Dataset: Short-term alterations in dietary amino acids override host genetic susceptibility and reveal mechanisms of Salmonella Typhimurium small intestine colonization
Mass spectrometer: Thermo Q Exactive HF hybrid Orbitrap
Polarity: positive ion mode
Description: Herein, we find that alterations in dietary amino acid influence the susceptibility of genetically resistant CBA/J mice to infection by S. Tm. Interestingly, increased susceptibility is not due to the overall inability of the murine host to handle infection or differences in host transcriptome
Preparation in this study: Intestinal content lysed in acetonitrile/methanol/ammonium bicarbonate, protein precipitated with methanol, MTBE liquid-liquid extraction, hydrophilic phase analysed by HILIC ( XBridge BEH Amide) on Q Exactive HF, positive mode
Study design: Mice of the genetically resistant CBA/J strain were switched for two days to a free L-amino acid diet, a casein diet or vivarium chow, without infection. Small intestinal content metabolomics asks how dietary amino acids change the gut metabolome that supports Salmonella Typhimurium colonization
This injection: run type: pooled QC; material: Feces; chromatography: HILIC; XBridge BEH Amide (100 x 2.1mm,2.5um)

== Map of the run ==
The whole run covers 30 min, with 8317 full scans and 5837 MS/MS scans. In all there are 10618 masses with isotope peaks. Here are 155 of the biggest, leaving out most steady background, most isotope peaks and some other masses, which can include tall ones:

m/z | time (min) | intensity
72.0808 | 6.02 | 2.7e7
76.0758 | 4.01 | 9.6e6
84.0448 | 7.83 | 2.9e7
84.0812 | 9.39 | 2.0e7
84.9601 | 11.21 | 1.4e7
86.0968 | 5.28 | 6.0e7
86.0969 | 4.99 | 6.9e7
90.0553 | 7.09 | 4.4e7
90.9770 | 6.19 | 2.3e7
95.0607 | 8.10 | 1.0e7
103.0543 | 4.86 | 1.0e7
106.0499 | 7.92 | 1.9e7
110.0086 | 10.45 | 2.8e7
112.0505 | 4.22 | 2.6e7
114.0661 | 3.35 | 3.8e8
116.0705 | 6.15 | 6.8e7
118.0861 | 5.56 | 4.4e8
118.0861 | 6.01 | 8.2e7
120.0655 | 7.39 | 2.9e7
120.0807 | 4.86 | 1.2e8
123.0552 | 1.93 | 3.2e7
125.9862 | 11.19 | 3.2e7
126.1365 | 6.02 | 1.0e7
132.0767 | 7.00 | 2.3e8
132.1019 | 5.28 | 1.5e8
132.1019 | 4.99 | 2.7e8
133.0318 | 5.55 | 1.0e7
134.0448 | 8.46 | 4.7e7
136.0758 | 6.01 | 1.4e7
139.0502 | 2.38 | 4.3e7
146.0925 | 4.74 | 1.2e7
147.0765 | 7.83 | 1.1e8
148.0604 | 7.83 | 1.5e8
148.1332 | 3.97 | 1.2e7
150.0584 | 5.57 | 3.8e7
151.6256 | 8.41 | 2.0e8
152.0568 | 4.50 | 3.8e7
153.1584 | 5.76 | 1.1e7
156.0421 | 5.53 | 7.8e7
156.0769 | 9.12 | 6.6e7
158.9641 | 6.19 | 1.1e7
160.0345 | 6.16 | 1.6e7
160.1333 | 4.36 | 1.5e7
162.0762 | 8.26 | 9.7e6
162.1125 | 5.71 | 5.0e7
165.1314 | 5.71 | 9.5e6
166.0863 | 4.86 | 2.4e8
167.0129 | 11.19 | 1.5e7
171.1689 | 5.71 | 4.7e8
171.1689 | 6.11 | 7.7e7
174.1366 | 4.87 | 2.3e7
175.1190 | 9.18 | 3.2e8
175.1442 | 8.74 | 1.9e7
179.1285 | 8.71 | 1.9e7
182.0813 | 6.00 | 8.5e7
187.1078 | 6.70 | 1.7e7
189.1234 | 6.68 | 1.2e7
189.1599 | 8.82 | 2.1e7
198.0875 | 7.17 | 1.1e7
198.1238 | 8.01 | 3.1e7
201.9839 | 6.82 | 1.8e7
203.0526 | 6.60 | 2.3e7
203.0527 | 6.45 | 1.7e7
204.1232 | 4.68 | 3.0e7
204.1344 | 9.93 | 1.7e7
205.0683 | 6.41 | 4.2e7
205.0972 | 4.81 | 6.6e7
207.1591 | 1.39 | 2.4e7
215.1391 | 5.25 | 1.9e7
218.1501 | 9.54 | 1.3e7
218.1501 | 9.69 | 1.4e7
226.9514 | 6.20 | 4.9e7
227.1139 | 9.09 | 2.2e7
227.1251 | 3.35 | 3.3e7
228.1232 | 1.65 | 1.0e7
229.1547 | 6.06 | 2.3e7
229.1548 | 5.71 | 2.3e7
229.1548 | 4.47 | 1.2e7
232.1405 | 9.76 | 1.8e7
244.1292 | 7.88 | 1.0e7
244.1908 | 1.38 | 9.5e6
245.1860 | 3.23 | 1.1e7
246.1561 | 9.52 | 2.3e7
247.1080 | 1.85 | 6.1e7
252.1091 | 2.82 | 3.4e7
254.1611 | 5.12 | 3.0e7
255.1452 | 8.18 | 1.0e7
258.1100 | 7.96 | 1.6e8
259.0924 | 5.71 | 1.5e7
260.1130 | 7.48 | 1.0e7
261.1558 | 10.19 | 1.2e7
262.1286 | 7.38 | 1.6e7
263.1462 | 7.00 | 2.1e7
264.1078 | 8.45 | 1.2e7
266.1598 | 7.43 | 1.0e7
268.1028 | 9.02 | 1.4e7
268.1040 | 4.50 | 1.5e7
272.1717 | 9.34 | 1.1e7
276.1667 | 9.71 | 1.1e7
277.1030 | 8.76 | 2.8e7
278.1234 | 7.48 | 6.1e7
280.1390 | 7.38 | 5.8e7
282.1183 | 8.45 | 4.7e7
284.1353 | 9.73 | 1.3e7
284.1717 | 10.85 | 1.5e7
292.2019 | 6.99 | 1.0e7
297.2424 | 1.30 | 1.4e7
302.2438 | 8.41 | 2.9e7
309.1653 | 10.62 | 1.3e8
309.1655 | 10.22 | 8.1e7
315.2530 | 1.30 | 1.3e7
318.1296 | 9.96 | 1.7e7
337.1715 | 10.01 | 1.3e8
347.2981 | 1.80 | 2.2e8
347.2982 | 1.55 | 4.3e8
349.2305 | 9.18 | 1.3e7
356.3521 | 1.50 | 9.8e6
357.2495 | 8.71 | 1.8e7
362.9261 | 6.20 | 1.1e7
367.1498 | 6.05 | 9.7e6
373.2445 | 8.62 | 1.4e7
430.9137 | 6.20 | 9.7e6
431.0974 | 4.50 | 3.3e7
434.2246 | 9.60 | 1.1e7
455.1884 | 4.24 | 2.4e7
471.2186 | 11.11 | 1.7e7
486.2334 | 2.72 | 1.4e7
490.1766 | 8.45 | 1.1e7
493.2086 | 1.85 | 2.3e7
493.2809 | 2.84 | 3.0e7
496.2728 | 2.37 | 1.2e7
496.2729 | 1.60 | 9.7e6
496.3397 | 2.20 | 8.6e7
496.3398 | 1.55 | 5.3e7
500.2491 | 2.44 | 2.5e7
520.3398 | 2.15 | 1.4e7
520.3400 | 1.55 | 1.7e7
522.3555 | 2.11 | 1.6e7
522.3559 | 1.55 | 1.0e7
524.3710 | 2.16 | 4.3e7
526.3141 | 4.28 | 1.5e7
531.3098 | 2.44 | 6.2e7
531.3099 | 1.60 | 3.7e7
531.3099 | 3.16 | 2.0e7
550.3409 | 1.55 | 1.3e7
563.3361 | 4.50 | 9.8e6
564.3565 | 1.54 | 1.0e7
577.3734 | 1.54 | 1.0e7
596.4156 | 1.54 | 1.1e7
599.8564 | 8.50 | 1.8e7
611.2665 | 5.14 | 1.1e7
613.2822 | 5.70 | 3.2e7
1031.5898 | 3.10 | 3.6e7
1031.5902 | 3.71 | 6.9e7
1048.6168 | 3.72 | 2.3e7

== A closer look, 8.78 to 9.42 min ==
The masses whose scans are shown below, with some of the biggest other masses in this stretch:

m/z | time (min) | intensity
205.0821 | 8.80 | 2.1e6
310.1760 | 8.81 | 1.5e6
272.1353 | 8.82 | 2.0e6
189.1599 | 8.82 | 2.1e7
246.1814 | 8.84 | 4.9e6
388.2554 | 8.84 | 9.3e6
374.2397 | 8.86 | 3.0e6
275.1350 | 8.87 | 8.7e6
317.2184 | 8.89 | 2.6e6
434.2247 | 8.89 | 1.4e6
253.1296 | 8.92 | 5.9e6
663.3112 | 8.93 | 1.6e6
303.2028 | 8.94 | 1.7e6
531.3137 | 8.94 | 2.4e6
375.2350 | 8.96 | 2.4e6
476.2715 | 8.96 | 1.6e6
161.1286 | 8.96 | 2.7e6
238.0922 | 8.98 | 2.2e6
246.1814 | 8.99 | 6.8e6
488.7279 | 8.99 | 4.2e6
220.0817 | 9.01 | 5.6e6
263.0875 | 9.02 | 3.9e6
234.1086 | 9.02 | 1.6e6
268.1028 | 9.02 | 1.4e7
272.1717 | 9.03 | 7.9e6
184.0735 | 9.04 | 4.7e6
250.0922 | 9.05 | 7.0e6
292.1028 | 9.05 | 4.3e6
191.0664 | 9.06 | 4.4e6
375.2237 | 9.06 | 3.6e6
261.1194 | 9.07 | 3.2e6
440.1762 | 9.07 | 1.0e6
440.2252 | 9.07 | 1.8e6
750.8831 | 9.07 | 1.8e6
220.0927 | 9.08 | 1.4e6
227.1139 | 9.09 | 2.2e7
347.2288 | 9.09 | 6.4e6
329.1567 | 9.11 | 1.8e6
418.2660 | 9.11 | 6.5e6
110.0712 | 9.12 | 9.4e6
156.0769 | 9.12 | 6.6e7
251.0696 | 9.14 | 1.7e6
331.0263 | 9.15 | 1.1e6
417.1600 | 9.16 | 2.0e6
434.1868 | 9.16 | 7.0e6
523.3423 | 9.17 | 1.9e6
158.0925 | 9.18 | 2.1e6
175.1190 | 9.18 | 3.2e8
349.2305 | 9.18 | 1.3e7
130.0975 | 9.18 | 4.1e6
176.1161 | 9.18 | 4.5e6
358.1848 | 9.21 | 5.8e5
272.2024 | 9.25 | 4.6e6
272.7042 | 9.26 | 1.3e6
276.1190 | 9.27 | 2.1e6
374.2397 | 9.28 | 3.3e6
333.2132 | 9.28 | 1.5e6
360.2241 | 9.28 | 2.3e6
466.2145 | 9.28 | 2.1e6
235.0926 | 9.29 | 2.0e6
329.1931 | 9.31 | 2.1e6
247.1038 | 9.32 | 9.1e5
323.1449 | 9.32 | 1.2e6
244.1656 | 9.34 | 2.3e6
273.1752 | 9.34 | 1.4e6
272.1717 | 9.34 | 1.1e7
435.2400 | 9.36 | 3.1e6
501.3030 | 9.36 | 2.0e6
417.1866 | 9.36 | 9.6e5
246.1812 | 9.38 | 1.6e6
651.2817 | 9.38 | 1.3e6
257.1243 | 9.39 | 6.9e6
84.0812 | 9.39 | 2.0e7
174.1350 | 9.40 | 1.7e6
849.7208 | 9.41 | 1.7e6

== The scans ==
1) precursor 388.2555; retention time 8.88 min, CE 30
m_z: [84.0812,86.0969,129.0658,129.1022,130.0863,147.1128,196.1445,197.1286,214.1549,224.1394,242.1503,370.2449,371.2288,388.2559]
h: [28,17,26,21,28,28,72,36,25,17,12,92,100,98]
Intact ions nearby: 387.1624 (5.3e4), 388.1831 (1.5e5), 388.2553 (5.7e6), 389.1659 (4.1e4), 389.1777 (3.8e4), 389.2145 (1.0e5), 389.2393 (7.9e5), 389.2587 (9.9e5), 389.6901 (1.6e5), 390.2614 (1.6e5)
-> Likely formula C17H33N5O5 ([M+H]+, ion C17H34N5O5+). Estimated probability 1.00. Class: Polypeptides.
Structure candidates for C17H33N5O5 [M+H]+, most likely first:
glutaminylleucyllysine, CC(C)CC(NC(=O)C(N)CCC(N)=O)C(=O)NC(CCCCN)C(=O)O (0.21)
glutaminylisoleucyllysine, CCC(C)C(NC(=O)C(N)CCC(N)=O)C(=O)NC(CCCCN)C(=O)O (0.16)
not listed (0.63)
Peak formulas, by exact mass:
388.2559 C17H34N5O5+ precursor
371.2288 C17H31N4O5+
370.2449 C17H32N5O4+
242.1503 C11H20N3O3+
224.1394 C11H18N3O2+
214.1549 C10H20N3O2+
197.1286 C10H17N2O2+
196.1445 C10H18N3O+
147.1128 C6H15N2O2+
130.0863 C6H12NO2+
129.1022 C6H13N2O+
129.0658 C5H9N2O2+
86.0969 C5H12N+
84.0812 C5H10N+

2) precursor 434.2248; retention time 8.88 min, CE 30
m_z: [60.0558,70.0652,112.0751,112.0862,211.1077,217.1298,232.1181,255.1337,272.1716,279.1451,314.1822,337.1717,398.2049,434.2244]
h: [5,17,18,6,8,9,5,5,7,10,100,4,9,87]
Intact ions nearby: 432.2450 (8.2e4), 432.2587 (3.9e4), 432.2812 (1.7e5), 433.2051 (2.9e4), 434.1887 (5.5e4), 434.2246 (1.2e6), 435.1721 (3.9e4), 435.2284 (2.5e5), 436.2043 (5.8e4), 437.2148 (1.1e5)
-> Ion formula probably C17H32N5O8+. Estimated probability 0.69.
Peak formulas, by exact mass:
434.2244 C17H32N5O8+ precursor
398.2049 C17H28N5O6+
337.1717 C12H25N4O7+
279.1451 C12H23O7+
272.1716 C11H22N5O3+
255.1337 C12H19N2O4+
232.1181 C10H18NO5+
217.1298 C8H17N4O3+
211.1077 C10H15N2O3+
112.0862 C5H10N3+
112.0751 C6H10NO+
70.0652 C4H8N+

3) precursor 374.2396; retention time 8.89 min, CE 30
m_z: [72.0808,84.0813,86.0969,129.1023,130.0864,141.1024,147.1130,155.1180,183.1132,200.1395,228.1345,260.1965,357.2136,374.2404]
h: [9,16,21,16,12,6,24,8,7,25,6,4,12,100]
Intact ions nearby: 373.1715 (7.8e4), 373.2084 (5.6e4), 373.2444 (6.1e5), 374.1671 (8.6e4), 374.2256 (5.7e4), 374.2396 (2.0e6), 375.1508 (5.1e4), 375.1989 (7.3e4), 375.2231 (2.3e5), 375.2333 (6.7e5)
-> [M+H]+ of C16H31N5O5; a weak lead is asparagylleucyllysine, CC(C)CC(NC(=O)C(N)CC(N)=O)C(=O)NC(CCCCN)C(=O)O or something close to it. Estimated probability 0.51. Class: Polypeptides.
Structure candidates for C16H31N5O5 [M+H]+, most likely first:
asparagylleucyllysine, CC(C)CC(NC(=O)C(N)CC(N)=O)C(=O)NC(CCCCN)C(=O)O (0.20)
asparagylisoleucyllysine, CCC(C)C(NC(=O)C(N)CC(N)=O)C(=O)NC(CCCCN)C(=O)O (0.07)
not listed (0.73)
Peak formulas, by exact mass:
374.2404 C16H32N5O5+ precursor
357.2136 C16H29N4O5+
260.1965 C12H26N3O3+
228.1345 C10H18N3O3+
200.1395 C9H18N3O2+
183.1132 C9H15N2O2+
155.1180 C8H15N2O+
147.1130 C6H15N2O2+
141.1024 C7H13N2O+
130.0864 C6H12NO2+
129.1023 C6H13N2O+
86.0969 C5H12N+
84.0813 C5H10N+
72.0808 C4H10N+

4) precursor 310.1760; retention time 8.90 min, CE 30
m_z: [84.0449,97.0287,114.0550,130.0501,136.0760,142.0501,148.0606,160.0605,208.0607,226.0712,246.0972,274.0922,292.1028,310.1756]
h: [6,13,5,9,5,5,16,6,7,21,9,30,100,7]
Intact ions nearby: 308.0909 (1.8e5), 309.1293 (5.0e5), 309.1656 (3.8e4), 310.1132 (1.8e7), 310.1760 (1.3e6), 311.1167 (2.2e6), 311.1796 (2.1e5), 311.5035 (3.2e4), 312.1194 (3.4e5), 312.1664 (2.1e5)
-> Composition C15H24N3O4+; not identified further. Some main peaks are unassigned, so the spectrum may be mixed. The spectrum may be mixed.

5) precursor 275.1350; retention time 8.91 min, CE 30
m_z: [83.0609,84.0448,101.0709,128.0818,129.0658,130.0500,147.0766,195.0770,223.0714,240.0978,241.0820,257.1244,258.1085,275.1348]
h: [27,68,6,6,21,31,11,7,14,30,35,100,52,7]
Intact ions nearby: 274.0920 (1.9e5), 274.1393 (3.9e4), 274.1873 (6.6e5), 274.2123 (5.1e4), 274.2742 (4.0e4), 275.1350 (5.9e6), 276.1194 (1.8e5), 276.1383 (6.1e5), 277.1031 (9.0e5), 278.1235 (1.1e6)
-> [M+H]+ of C10H18N4O5; a weak lead is H-Gln-Gln-OH, NC(=O)CCC(N)C(=O)NC(CCC(N)=O)C(=O)O or something close to it. Estimated probability 0.50. Class: Carboxylic acids and derivatives.
Structure candidates for C10H18N4O5 [M+H]+, most likely first:
H-Gln-Gln-OH, NC(=O)CCC(N)C(=O)NC(CCC(N)=O)C(=O)O (0.42)
not listed (0.58)
Peak formulas, by exact mass:
275.1348 C10H19N4O5+ precursor
258.1085 C10H16N3O5+
257.1244 C10H17N4O4+
240.0978 C10H14N3O4+
195.0770 C9H11N2O3+
147.0766 C5H11N2O3+
130.0500 C5H8NO3+
129.0658 C5H9N2O2+
128.0818 C5H10N3O+
101.0709 C4H9N2O+
84.0448 C4H6NO+
83.0609 C4H7N2+

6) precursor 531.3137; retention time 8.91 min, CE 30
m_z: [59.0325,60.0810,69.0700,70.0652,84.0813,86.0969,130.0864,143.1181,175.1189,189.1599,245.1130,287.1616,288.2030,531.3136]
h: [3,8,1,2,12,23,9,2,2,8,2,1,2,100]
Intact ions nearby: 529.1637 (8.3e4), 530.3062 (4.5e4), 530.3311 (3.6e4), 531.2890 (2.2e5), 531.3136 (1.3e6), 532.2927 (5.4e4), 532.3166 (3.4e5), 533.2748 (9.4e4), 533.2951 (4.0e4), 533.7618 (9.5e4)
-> Ion formula probably C23H43N6O8+. The call may need more than this one scan. Estimated probability 0.65.
Peak formulas, by exact mass:
531.3136 C23H43N6O8+ precursor
288.2030 C12H26N5O3+
287.1616 C14H19N6O+
245.1130 C10H17N2O5+
189.1599 C9H21N2O2+
175.1189 C6H15N4O2+
143.1181 C7H15N2O+
130.0864 C6H12NO2+
86.0969 C5H12N+
84.0813 C5H10N+
70.0652 C4H8N+
69.0700 C5H9+
60.0810 C3H10N+

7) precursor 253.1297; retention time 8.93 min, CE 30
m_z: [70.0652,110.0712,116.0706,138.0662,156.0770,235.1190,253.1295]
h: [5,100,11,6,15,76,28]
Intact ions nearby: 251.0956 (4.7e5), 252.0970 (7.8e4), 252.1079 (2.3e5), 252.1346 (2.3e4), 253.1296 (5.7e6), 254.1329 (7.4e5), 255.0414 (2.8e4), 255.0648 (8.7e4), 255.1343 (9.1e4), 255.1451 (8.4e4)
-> [M+H]+ of C11H16N4O3; a weak lead is Histidylproline, NC(Cc1c[nH]cn1)C(=O)N1CCCC1C(=O)O or something close to it. Estimated probability 0.54. Class: Carboxylic acids and derivatives.
Peak formulas, by exact mass:
253.1295 C11H17N4O3+ precursor
235.1190 C11H15N4O2+
156.0770 C6H10N3O2+
138.0662 C6H8N3O+
116.0706 C5H10NO2+
110.0712 C5H8N3+
70.0652 C4H8N+

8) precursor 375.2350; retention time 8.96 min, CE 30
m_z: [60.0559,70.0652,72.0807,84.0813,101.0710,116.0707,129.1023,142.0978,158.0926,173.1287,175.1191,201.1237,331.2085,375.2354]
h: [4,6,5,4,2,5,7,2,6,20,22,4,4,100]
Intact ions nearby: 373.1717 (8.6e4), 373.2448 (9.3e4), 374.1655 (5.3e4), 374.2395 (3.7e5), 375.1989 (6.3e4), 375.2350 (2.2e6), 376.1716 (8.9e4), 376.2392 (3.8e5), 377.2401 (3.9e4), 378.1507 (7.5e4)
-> [M+H]+ of C15H30N6O5; a weak lead is threonylvalylarginine, CC(C)C(NC(=O)C(N)C(C)O)C(=O)NC(CCCN=C(N)N)C(=O)O or something close to it. Estimated probability 0.51. Class: Polypeptides.
Structure candidates for C15H30N6O5 [M+H]+, most likely first:
threonylvalylarginine, CC(C)C(NC(=O)C(N)C(C)O)C(=O)NC(CCCN=C(N)N)C(=O)O (0.39)
not listed (0.61)
Peak formulas, by exact mass:
375.2354 C15H31N6O5+ precursor
331.2085 C13H27N6O4+
201.1237 C9H17N2O3+
175.1191 C6H15N4O2+
173.1287 C8H17N2O2+
158.0926 C6H12N3O2+
142.0978 C6H12N3O+
129.1023 C6H13N2O+
116.0707 C5H10NO2+
101.0710 C4H9N2O+
84.0813 C5H10N+
72.0807 C4H10N+
70.0652 C4H8N+

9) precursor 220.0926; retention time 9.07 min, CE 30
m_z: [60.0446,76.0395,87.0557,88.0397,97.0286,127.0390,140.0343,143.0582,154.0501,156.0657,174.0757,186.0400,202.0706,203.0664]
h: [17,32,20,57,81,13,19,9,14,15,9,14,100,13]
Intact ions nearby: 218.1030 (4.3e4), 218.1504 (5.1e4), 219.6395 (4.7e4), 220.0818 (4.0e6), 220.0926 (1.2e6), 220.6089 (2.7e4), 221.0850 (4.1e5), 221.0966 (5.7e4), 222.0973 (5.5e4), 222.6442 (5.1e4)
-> Likely formula C7H13N3O5 ([M+H]+, ion C7H14N3O5+). Estimated probability 0.93. Class: Carboxylic acids and derivatives. A better scan would help confirm this. The spectrum may be mixed.
Peak formulas, by exact mass:
203.0664 C7H11N2O5+
140.0343 C6H6NO3+
127.0390 C6H7O3+
97.0286 C5H5O2+
88.0397 C3H6NO2+
87.0557 C3H7N2O+
76.0395 C2H6NO2+
60.0446 C2H6NO+

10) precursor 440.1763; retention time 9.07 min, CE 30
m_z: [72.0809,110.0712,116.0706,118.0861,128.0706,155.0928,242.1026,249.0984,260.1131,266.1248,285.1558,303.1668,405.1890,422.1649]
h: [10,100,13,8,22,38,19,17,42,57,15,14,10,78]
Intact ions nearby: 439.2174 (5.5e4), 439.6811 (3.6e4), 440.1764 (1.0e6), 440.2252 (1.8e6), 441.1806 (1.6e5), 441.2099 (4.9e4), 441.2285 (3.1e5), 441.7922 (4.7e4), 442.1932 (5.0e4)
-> Likely formula C17H29NO12 ([M+H]+, ion C17H30NO12+). The spectrum may be mixed.

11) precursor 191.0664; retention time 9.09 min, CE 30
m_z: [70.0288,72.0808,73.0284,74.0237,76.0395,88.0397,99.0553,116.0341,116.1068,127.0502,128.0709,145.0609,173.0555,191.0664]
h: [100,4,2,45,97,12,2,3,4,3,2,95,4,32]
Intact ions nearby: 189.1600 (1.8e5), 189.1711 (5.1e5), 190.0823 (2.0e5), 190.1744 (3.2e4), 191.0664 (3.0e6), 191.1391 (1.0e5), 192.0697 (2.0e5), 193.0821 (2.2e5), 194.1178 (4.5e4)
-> Tentatively H-ASP(GLY-OH)-OH, NC(CC(=O)NCC(=O)O)C(=O)O (C6H10N2O5, [M+H]+). Estimated probability 0.56.
Structure candidates for C6H10N2O5 [M+H]+, most likely first:
H-ASP(GLY-OH)-OH, NC(CC(=O)NCC(=O)O)C(=O)O (0.56)
NC(CC(=O)O)C(=O)NCC(=O)O (0.08)
not listed (0.36)
Peak formulas, by exact mass:
191.0664 C6H11N2O5+ precursor
145.0609 C5H9N2O3+
88.0397 C3H6NO2+
76.0395 C2H6NO2+
74.0237 C2H4NO2+
72.0808 C4H10N+
70.0288 C3H4NO+

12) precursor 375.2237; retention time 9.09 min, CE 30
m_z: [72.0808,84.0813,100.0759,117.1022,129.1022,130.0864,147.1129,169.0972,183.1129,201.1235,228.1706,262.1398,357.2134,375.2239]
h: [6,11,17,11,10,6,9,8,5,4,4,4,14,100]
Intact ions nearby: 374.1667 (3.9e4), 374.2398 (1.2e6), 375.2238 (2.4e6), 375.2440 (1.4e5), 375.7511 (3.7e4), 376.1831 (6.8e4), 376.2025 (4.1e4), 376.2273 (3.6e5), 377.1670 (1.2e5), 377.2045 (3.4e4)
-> [M+H]+ of C16H30N4O6; a weak lead is glutamylvalyllysine, CC(C)C(NC(=O)C(N)CCC(=O)O)C(=O)NC(CCCCN)C(=O)O or something close to it. Estimated probability 0.50.
Peak formulas, by exact mass:
375.2239 C16H31N4O6+ precursor
357.2134 C16H29N4O5+
262.1398 C10H20N3O5+
228.1706 C11H22N3O2+
201.1235 C9H17N2O3+
183.1129 C9H15N2O2+
169.0972 C8H13N2O2+
147.1129 C6H15N2O2+
130.0864 C6H12NO2+
129.1022 C6H13N2O+
117.1022 C5H13N2O+
100.0759 C5H10NO+
84.0813 C5H10N+
72.0808 C4H10N+

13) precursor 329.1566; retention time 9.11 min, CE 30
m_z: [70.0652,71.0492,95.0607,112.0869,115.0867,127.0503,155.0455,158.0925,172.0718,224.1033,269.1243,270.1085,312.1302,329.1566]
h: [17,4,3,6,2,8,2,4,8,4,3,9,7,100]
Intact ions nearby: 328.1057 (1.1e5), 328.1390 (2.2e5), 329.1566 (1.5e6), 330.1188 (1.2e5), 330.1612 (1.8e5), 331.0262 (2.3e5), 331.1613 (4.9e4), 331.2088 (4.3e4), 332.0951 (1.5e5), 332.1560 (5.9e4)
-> Ion formula probably C12H21N6O5+. Estimated probability 0.69.
Peak formulas, by exact mass:
329.1566 C12H21N6O5+ precursor
312.1302 C12H18N5O5+
270.1085 C11H16N3O5+
269.1243 C11H17N4O4+
224.1033 C10H14N3O3+
172.0718 C6H10N3O3+
158.0925 C6H12N3O2+
155.0455 C6H7N2O3+
127.0503 C5H7N2O2+
115.0867 C5H11N2O+
112.0869 C5H10N3+
95.0607 C5H7N2+
71.0492 C4H7O+
70.0652 C4H8N+

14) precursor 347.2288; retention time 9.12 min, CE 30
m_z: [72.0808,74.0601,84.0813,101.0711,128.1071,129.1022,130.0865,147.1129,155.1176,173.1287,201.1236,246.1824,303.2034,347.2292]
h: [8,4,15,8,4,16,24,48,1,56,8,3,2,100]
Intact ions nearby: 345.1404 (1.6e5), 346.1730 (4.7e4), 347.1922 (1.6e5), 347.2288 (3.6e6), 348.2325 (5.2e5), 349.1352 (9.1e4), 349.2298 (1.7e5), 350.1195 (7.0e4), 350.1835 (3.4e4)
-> [M+H]+ of C15H30N4O5; a weak lead is isoleucylseryllysine, CCC(C)C(N)C(=O)NC(CO)C(=O)NC(CCCCN)C(=O)O or something close to it. Estimated probability 0.52.
Peak formulas, by exact mass:
347.2292 C15H31N4O5+ precursor
303.2034 C13H27N4O4+
201.1236 C9H17N2O3+
173.1287 C8H17N2O2+
147.1129 C6H15N2O2+
130.0865 C6H12NO2+
129.1022 C6H13N2O+
128.1071 C7H14NO+
101.0711 C4H9N2O+
84.0813 C5H10N+
74.0601 C3H8NO+
72.0808 C4H10N+

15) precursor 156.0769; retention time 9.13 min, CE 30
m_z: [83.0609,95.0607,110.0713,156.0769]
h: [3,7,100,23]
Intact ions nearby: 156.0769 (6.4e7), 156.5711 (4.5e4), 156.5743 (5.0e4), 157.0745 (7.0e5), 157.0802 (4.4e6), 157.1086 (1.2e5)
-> [M+H]+ of C6H9N3O2; probably histidine, NC(Cc1c[nH]cn1)C(=O)O or a near isomer. Estimated probability 0.78. Class: Carboxylic acids and derivatives.
Structure candidates for C6H9N3O2 [M+H]+, most likely first:
histidine, NC(Cc1c[nH]cn1)C(=O)O (0.45)
not listed (0.55)
Peak formulas, by exact mass:
156.0769 C6H10N3O2+ precursor
110.0713 C5H8N3+
95.0607 C5H7N2+

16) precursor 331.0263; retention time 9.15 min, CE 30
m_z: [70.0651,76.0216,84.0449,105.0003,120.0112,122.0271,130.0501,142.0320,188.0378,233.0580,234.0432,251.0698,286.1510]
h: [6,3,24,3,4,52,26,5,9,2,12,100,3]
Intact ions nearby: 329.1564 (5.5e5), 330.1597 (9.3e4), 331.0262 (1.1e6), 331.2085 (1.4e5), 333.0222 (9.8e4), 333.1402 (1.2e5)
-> Precursor loses SO3 to 251.0698. Fragments with one fitting formula: 130.0501 C5H8NO3+, 84.0449 C4H6NO+, 70.0651 C4H8N+. Often a marker: 84.0449 (glutamate or glutamine fragment); isomers are possible. Ranked ion formulas (unconfirmed): C8H15N2O8S2+, score 0.28; C11H12ClN4O4S+, score 0.19. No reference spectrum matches.

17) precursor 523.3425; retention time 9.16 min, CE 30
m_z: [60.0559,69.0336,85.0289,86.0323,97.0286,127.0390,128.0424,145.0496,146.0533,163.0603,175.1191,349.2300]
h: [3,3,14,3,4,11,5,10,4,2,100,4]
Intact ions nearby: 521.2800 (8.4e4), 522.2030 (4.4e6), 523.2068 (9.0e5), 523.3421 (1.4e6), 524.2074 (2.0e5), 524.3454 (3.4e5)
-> Fragments with one fitting formula: 145.0496 C6H9O4+, 127.0390 C6H7O3+, 85.0289 C4H5O2+. No formula scored well. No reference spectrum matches.

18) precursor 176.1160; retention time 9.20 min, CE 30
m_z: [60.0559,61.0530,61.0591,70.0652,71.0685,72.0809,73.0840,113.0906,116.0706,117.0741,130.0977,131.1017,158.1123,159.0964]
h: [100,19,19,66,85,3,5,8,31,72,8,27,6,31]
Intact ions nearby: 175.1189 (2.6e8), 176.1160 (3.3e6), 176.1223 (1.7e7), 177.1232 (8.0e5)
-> Fragments with one fitting formula: 130.0977 C5H12N3O+, 116.0706 C5H10NO2+, 70.0652 C4H8N+. Often a marker: 70.0652 (proline immonium); isomers are possible. No formula scored well. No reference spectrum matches. The spectrum may be mixed.

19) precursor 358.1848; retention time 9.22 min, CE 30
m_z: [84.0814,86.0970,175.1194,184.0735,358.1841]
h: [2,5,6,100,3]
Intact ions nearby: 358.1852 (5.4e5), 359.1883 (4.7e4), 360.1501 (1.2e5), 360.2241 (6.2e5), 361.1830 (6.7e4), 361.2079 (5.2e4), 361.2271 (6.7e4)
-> No formula scored well. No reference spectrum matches.

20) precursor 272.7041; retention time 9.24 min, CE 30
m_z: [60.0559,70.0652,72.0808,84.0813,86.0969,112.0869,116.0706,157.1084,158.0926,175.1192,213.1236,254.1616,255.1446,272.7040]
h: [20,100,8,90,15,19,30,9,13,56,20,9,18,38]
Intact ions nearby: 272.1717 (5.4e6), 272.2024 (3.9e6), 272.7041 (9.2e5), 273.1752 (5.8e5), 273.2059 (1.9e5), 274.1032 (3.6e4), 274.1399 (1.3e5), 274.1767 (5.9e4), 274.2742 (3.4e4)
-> Fragments with one fitting formula: 72.0808 C4H10N+, 70.0652 C4H8N+. Often a marker: 70.0652 (proline immonium); isomers are possible. No formula scored well. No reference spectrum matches. The spectrum may be mixed.

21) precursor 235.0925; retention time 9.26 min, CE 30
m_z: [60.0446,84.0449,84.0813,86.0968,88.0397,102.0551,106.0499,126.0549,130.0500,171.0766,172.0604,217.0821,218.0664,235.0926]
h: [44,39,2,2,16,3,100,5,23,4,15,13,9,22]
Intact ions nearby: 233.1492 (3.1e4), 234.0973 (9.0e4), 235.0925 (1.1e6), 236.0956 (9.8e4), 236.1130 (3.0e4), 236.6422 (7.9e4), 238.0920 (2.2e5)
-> [M+H]+ of C8H14N2O6; a weak lead is H-glu-ser-oh, NC(CCC(=O)O)C(=O)NC(CO)C(=O)O or something close to it. Estimated probability 0.67. Class: Carboxylic acids and derivatives.
Peak formulas, by exact mass:
235.0926 C8H15N2O6+ precursor
218.0664 C8H12NO6+
217.0821 C8H13N2O5+
172.0604 C7H10NO4+
130.0500 C5H8NO3+
126.0549 C6H8NO2+
106.0499 C3H8NO3+
88.0397 C3H6NO2+
84.0449 C4H6NO+
60.0446 C2H6NO+

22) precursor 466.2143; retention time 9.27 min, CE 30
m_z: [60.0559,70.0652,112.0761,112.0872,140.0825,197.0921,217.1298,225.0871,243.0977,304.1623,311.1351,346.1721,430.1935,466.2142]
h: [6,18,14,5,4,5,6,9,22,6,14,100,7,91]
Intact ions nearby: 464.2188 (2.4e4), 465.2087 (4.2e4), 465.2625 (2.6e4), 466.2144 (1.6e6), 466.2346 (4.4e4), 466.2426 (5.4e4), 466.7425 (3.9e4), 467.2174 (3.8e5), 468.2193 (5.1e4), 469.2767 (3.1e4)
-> Fragments with one fitting formula: 112.0872 C5H10N3+, 112.0761 C6H10NO+, 70.0652 C4H8N+. Often a marker: 70.0652 (proline immonium); isomers are possible. No formula scored well. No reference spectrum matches.

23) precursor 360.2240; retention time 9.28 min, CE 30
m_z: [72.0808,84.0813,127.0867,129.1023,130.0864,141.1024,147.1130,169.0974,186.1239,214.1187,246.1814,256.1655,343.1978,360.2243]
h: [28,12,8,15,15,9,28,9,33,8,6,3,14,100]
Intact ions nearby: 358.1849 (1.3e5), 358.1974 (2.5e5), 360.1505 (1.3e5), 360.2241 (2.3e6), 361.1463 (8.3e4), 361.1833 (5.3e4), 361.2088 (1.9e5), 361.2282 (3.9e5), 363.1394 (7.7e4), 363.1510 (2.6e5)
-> [M+H]+ of C15H29N5O5; a weak lead is Asn-Val-Lys, CC(C)C(NC(=O)C(N)CC(N)=O)C(=O)NC(CCCCN)C(=O)O or something close to it. Estimated probability 0.53. Class: Polypeptides.
Peak formulas, by exact mass:
360.2243 C15H30N5O5+ precursor
343.1978 C15H27N4O5+
256.1655 C12H22N3O3+
246.1814 C11H24N3O3+
214.1187 C9H16N3O3+
186.1239 C8H16N3O2+
169.0974 C8H13N2O2+
147.1130 C6H15N2O2+
141.1024 C7H13N2O+
130.0864 C6H12NO2+
129.1023 C6H13N2O+
127.0867 C6H11N2O+
84.0813 C5H10N+
72.0808 C4H10N+

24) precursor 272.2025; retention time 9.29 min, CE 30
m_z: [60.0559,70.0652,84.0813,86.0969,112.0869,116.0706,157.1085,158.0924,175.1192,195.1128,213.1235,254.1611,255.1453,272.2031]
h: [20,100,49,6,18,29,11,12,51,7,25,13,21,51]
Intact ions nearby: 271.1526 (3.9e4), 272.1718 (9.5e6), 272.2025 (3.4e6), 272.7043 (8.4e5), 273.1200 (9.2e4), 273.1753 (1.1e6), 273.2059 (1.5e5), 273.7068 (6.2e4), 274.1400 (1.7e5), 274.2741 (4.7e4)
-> Likely multiply charged ion. This ion alone may not settle the call. Estimated probability 0.90. The spectrum may be mixed.

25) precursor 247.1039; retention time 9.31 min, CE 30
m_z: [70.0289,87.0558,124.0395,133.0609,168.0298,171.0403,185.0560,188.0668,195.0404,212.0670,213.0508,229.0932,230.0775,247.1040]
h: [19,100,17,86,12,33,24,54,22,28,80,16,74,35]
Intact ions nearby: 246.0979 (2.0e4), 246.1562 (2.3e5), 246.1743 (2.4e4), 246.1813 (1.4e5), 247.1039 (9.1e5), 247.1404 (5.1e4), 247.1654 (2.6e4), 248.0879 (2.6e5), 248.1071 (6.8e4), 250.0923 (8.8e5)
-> [M+H]+ of C8H14N4O5; a weak lead is Asparaginyl-asparagine, NC(=O)CC(N)C(=O)NC(CC(N)=O)C(=O)O or something close to it. Estimated probability 0.69. Class: Carboxylic acids and derivatives.
Peak formulas, by exact mass:
247.1040 C8H15N4O5+ precursor
230.0775 C8H12N3O5+
229.0932 C8H13N4O4+
212.0670 C8H10N3O4+
188.0668 C6H10N3O4+
185.0560 C7H9N2O4+
171.0403 C6H7N2O4+
168.0298 C7H6NO4+
133.0609 C4H9N2O3+
124.0395 C6H6NO2+
87.0558 C3H7N2O+
70.0289 C3H4NO+

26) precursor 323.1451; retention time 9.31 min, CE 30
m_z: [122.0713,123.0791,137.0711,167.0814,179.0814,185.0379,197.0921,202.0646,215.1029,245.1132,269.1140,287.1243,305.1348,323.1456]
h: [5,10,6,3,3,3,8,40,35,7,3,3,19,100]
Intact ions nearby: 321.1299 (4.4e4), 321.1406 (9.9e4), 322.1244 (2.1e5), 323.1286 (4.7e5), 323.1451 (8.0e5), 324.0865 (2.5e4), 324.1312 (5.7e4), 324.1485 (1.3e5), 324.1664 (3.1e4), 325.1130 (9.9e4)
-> Likely formula C12H22N2O8 ([M+H]+, ion C12H23N2O8+). Estimated probability 0.97.
Peak formulas, by exact mass:
323.1456 C12H23N2O8+ precursor
305.1348 C12H21N2O7+
287.1243 C12H19N2O6+
269.1140 C12H17N2O5+
245.1132 C10H17N2O5+
215.1029 C9H15N2O4+
197.0921 C9H13N2O3+
179.0814 C9H11N2O2+
167.0814 C8H11N2O2+
137.0711 C7H9N2O+

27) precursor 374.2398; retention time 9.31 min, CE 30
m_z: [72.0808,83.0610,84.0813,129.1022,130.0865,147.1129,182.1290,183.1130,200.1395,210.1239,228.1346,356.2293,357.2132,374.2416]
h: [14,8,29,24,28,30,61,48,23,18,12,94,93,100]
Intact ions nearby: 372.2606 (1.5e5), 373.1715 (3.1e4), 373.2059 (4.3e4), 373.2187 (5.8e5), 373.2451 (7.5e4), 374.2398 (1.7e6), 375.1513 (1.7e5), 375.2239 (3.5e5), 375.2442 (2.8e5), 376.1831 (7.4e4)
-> [M+H]+ of C16H31N5O5; a weak lead is Gln-Val-Lys, CC(C)C(NC(=O)C(N)CCC(N)=O)C(=O)NC(CCCCN)C(=O)O or something close to it. Estimated probability 0.54. Class: Polypeptides.
Peak formulas, by exact mass:
374.2416 C16H32N5O5+ precursor
357.2132 C16H29N4O5+
356.2293 C16H30N5O4+
228.1346 C10H18N3O3+
210.1239 C10H16N3O2+
200.1395 C9H18N3O2+
183.1130 C9H15N2O2+
182.1290 C9H16N3O+
147.1129 C6H15N2O2+
130.0865 C6H12NO2+
129.1022 C6H13N2O+
84.0813 C5H10N+
83.0610 C4H7N2+
72.0808 C4H10N+

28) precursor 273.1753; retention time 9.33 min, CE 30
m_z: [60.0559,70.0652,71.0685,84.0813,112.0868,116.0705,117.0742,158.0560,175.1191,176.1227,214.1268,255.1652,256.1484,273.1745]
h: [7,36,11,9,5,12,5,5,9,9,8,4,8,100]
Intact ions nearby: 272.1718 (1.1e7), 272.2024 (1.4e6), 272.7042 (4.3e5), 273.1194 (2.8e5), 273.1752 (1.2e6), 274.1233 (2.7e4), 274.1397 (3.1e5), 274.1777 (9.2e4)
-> Likely formula C11H21N5O3 ([M+H]+, ion C11H22N5O3+). Estimated probability 0.92. Class: Carboxylic acids and derivatives. What was isolated is the M+1 isotope of that ion.

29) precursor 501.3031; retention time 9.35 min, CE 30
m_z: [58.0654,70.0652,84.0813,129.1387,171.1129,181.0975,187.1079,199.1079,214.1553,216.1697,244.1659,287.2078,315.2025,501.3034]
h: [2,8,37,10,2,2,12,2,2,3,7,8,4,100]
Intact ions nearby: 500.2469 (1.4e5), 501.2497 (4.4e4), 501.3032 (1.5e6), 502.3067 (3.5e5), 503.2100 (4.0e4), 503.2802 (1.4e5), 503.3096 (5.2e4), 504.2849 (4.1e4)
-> Likely formula C22H40N6O7 ([M+H]+, ion C22H41N6O7+). Estimated probability 0.80. Class: Polypeptides.
Structure candidates for C22H40N6O7 [M+H]+, most likely first:
CC(NC(=O)C1CCCN1C(=O)C(C)NC(=O)C(CO)NC(=O)C(N)CCCCN(C)C)C(=O)O (in silico) (0.14)
not listed (0.86)
Peak formulas, by exact mass:
501.3034 C22H41N6O7+ precursor
315.2025 C14H27N4O4+
287.2078 C13H27N4O3+
244.1659 C11H22N3O3+
214.1553 C10H20N3O2+
199.1079 C9H15N2O3+
187.1079 C8H15N2O3+
181.0975 C9H13N2O2+
171.1129 C8H15N2O2+
129.1387 C7H17N2+
84.0813 C5H10N+
70.0652 C4H8N+
58.0654 C3H8N+

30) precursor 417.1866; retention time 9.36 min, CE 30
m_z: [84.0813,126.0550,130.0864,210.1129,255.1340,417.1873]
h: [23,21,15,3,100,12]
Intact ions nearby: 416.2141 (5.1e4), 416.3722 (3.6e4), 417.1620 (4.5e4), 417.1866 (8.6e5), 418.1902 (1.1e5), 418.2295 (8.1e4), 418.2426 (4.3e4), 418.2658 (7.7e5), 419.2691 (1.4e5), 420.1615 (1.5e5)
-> Likely formula C18H28N2O9 ([M+H]+, ion C18H29N2O9+). Estimated probability 0.90. Class: Carboxylic acids and derivatives.
Peak formulas, by exact mass:
417.1873 C18H29N2O9+ precursor
255.1340 C12H19N2O4+
130.0864 C6H12NO2+
126.0550 C6H8NO2+
84.0813 C5H10N+

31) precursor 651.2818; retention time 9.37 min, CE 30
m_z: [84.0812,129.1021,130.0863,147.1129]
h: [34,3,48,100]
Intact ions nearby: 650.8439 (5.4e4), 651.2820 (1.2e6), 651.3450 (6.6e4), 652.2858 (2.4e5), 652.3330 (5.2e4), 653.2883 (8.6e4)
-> Fragments with one fitting formula: 147.1129 C6H15N2O2+, 130.0863 C6H12NO2+, 84.0812 C5H10N+. Often a marker: 84.0812 (lysine or pipecolate immonium); isomers are possible. Ranked ion formulas (unconfirmed): C24H47N2O18+, score 0.32. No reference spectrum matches.

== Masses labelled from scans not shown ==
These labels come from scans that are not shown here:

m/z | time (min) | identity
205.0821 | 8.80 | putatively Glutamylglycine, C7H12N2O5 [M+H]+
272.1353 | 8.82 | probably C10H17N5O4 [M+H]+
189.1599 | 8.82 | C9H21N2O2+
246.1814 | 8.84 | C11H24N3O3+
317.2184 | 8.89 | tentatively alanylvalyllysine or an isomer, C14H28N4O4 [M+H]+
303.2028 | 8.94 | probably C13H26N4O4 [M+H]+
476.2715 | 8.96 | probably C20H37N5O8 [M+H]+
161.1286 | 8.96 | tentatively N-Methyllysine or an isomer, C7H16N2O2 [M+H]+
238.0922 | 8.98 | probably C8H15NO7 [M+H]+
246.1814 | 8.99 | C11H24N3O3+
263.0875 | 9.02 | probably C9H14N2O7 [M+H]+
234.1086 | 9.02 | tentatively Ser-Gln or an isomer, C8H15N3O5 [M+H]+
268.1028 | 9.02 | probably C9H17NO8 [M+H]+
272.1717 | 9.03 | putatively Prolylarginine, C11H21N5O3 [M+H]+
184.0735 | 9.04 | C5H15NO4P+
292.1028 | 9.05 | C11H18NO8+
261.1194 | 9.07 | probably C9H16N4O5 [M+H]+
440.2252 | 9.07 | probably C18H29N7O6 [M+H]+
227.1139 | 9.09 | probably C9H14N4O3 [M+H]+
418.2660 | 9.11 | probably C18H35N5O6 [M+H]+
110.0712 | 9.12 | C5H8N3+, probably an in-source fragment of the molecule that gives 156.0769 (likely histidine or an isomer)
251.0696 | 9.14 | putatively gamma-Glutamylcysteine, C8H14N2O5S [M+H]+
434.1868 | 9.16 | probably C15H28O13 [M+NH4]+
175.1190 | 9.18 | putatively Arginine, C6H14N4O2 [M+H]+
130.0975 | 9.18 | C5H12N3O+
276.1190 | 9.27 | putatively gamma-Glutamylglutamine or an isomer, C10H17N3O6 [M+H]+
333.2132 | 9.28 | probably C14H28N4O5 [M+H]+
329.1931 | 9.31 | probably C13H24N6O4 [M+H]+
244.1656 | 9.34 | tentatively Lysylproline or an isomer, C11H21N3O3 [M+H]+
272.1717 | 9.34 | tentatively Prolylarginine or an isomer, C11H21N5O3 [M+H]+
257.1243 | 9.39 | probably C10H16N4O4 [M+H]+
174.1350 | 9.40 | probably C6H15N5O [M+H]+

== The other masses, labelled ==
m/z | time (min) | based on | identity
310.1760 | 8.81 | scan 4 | probably C15H24N3O4+ (the spectrum may be mixed)
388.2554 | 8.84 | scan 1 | probably C17H33N5O5 [M+H]+
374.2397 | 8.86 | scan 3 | tentatively asparagylleucyllysine or an isomer, C16H31N5O5 [M+H]+
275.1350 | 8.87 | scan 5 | tentatively H-Gln-Gln-OH or an isomer, C10H18N4O5 [M+H]+
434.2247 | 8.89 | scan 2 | tentatively C17H32N5O8+
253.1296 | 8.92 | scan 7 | tentatively Histidylproline or an isomer, C11H16N4O3 [M+H]+
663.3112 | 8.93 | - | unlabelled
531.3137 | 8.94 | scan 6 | tentatively C23H43N6O8+
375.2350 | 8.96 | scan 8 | tentatively threonylvalylarginine or an isomer, C15H30N6O5 [M+H]+
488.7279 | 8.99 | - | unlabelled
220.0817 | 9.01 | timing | probably [M+H-H2O]+ of the molecule that gives 238.0922 (C8H15NO7)
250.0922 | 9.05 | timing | probably [M+H-H2O]+ of the molecule that gives 268.1028 (C9H17NO8)
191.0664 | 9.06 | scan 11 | tentatively H-ASP(GLY-OH)-OH, C6H10N2O5 [M+H]+
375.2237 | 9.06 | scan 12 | tentatively glutamylvalyllysine or an isomer, C16H30N4O6 [M+H]+
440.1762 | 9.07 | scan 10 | probably C17H29NO12 [M+H]+ (the spectrum may be mixed)
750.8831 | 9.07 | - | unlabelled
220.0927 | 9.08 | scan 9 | probably C7H13N3O5 [M+H]+ (the spectrum may be mixed)
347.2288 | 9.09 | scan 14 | tentatively isoleucylseryllysine or an isomer, C15H30N4O5 [M+H]+
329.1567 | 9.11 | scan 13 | tentatively C12H21N6O5+
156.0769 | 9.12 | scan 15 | likely histidine or an isomer, C6H9N3O2 [M+H]+
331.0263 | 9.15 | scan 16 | unlabelled
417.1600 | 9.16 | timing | probably [M+H]+ of the molecule that gives 434.1868 (C15H28O13)
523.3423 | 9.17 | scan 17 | unlabelled
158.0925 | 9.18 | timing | probably [M+H-NH3]+ of the molecule that gives 175.1190 (putatively Arginine)
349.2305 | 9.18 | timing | probably [2M+H]+ of the molecule that gives 175.1190 (putatively Arginine)
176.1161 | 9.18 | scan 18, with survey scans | probably an isotope peak of 175.1190
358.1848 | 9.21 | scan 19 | unlabelled
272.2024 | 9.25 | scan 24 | probably a multiply charged ion
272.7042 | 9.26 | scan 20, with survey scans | probably an isotope peak of 272.2024
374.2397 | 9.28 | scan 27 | tentatively Gln-Val-Lys or an isomer, C16H31N5O5 [M+H]+
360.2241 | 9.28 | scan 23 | tentatively Asn-Val-Lys or an isomer, C15H29N5O5 [M+H]+
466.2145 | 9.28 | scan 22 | unlabelled
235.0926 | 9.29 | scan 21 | tentatively H-glu-ser-oh or an isomer, C8H14N2O6 [M+H]+
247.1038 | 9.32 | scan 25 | tentatively Asparaginyl-asparagine or an isomer, C8H14N4O5 [M+H]+
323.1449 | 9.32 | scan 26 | probably C12H22N2O8 [M+H]+
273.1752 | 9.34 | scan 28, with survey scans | probably an isotope peak of 272.1717
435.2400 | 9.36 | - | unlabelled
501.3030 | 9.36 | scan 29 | probably C22H40N6O7 [M+H]+
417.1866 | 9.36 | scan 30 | probably C18H28N2O9 [M+H]+
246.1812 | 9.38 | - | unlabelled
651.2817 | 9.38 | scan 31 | unlabelled
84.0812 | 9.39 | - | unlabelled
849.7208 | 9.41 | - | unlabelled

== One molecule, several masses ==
- At 8.98 min, 2 masses probably come from one molecule, C8H15NO7: 238.0922 [M+H]+ and 220.0817 [M+H-H2O]+.
- At 9.02 min, 2 masses probably come from one molecule, C9H17NO8: 268.1028 [M+H]+ and 250.0922 [M+H-H2O]+.
- At 9.12 min, 2 masses probably come from one molecule, likely histidine or an isomer (C6H9N3O2): 156.0769 [M+H]+ and 110.0712 fragment.
- At 9.16 min, 2 masses probably come from one molecule, C15H28O13: 434.1868 [M+NH4]+ and 417.1600 [M+H]+.
- At 9.18 min, 3 masses probably come from one molecule, putatively Arginine (C6H14N4O2): 175.1190 [M+H]+, 349.2305 [2M+H]+ and 158.0925 [M+H-NH3]+.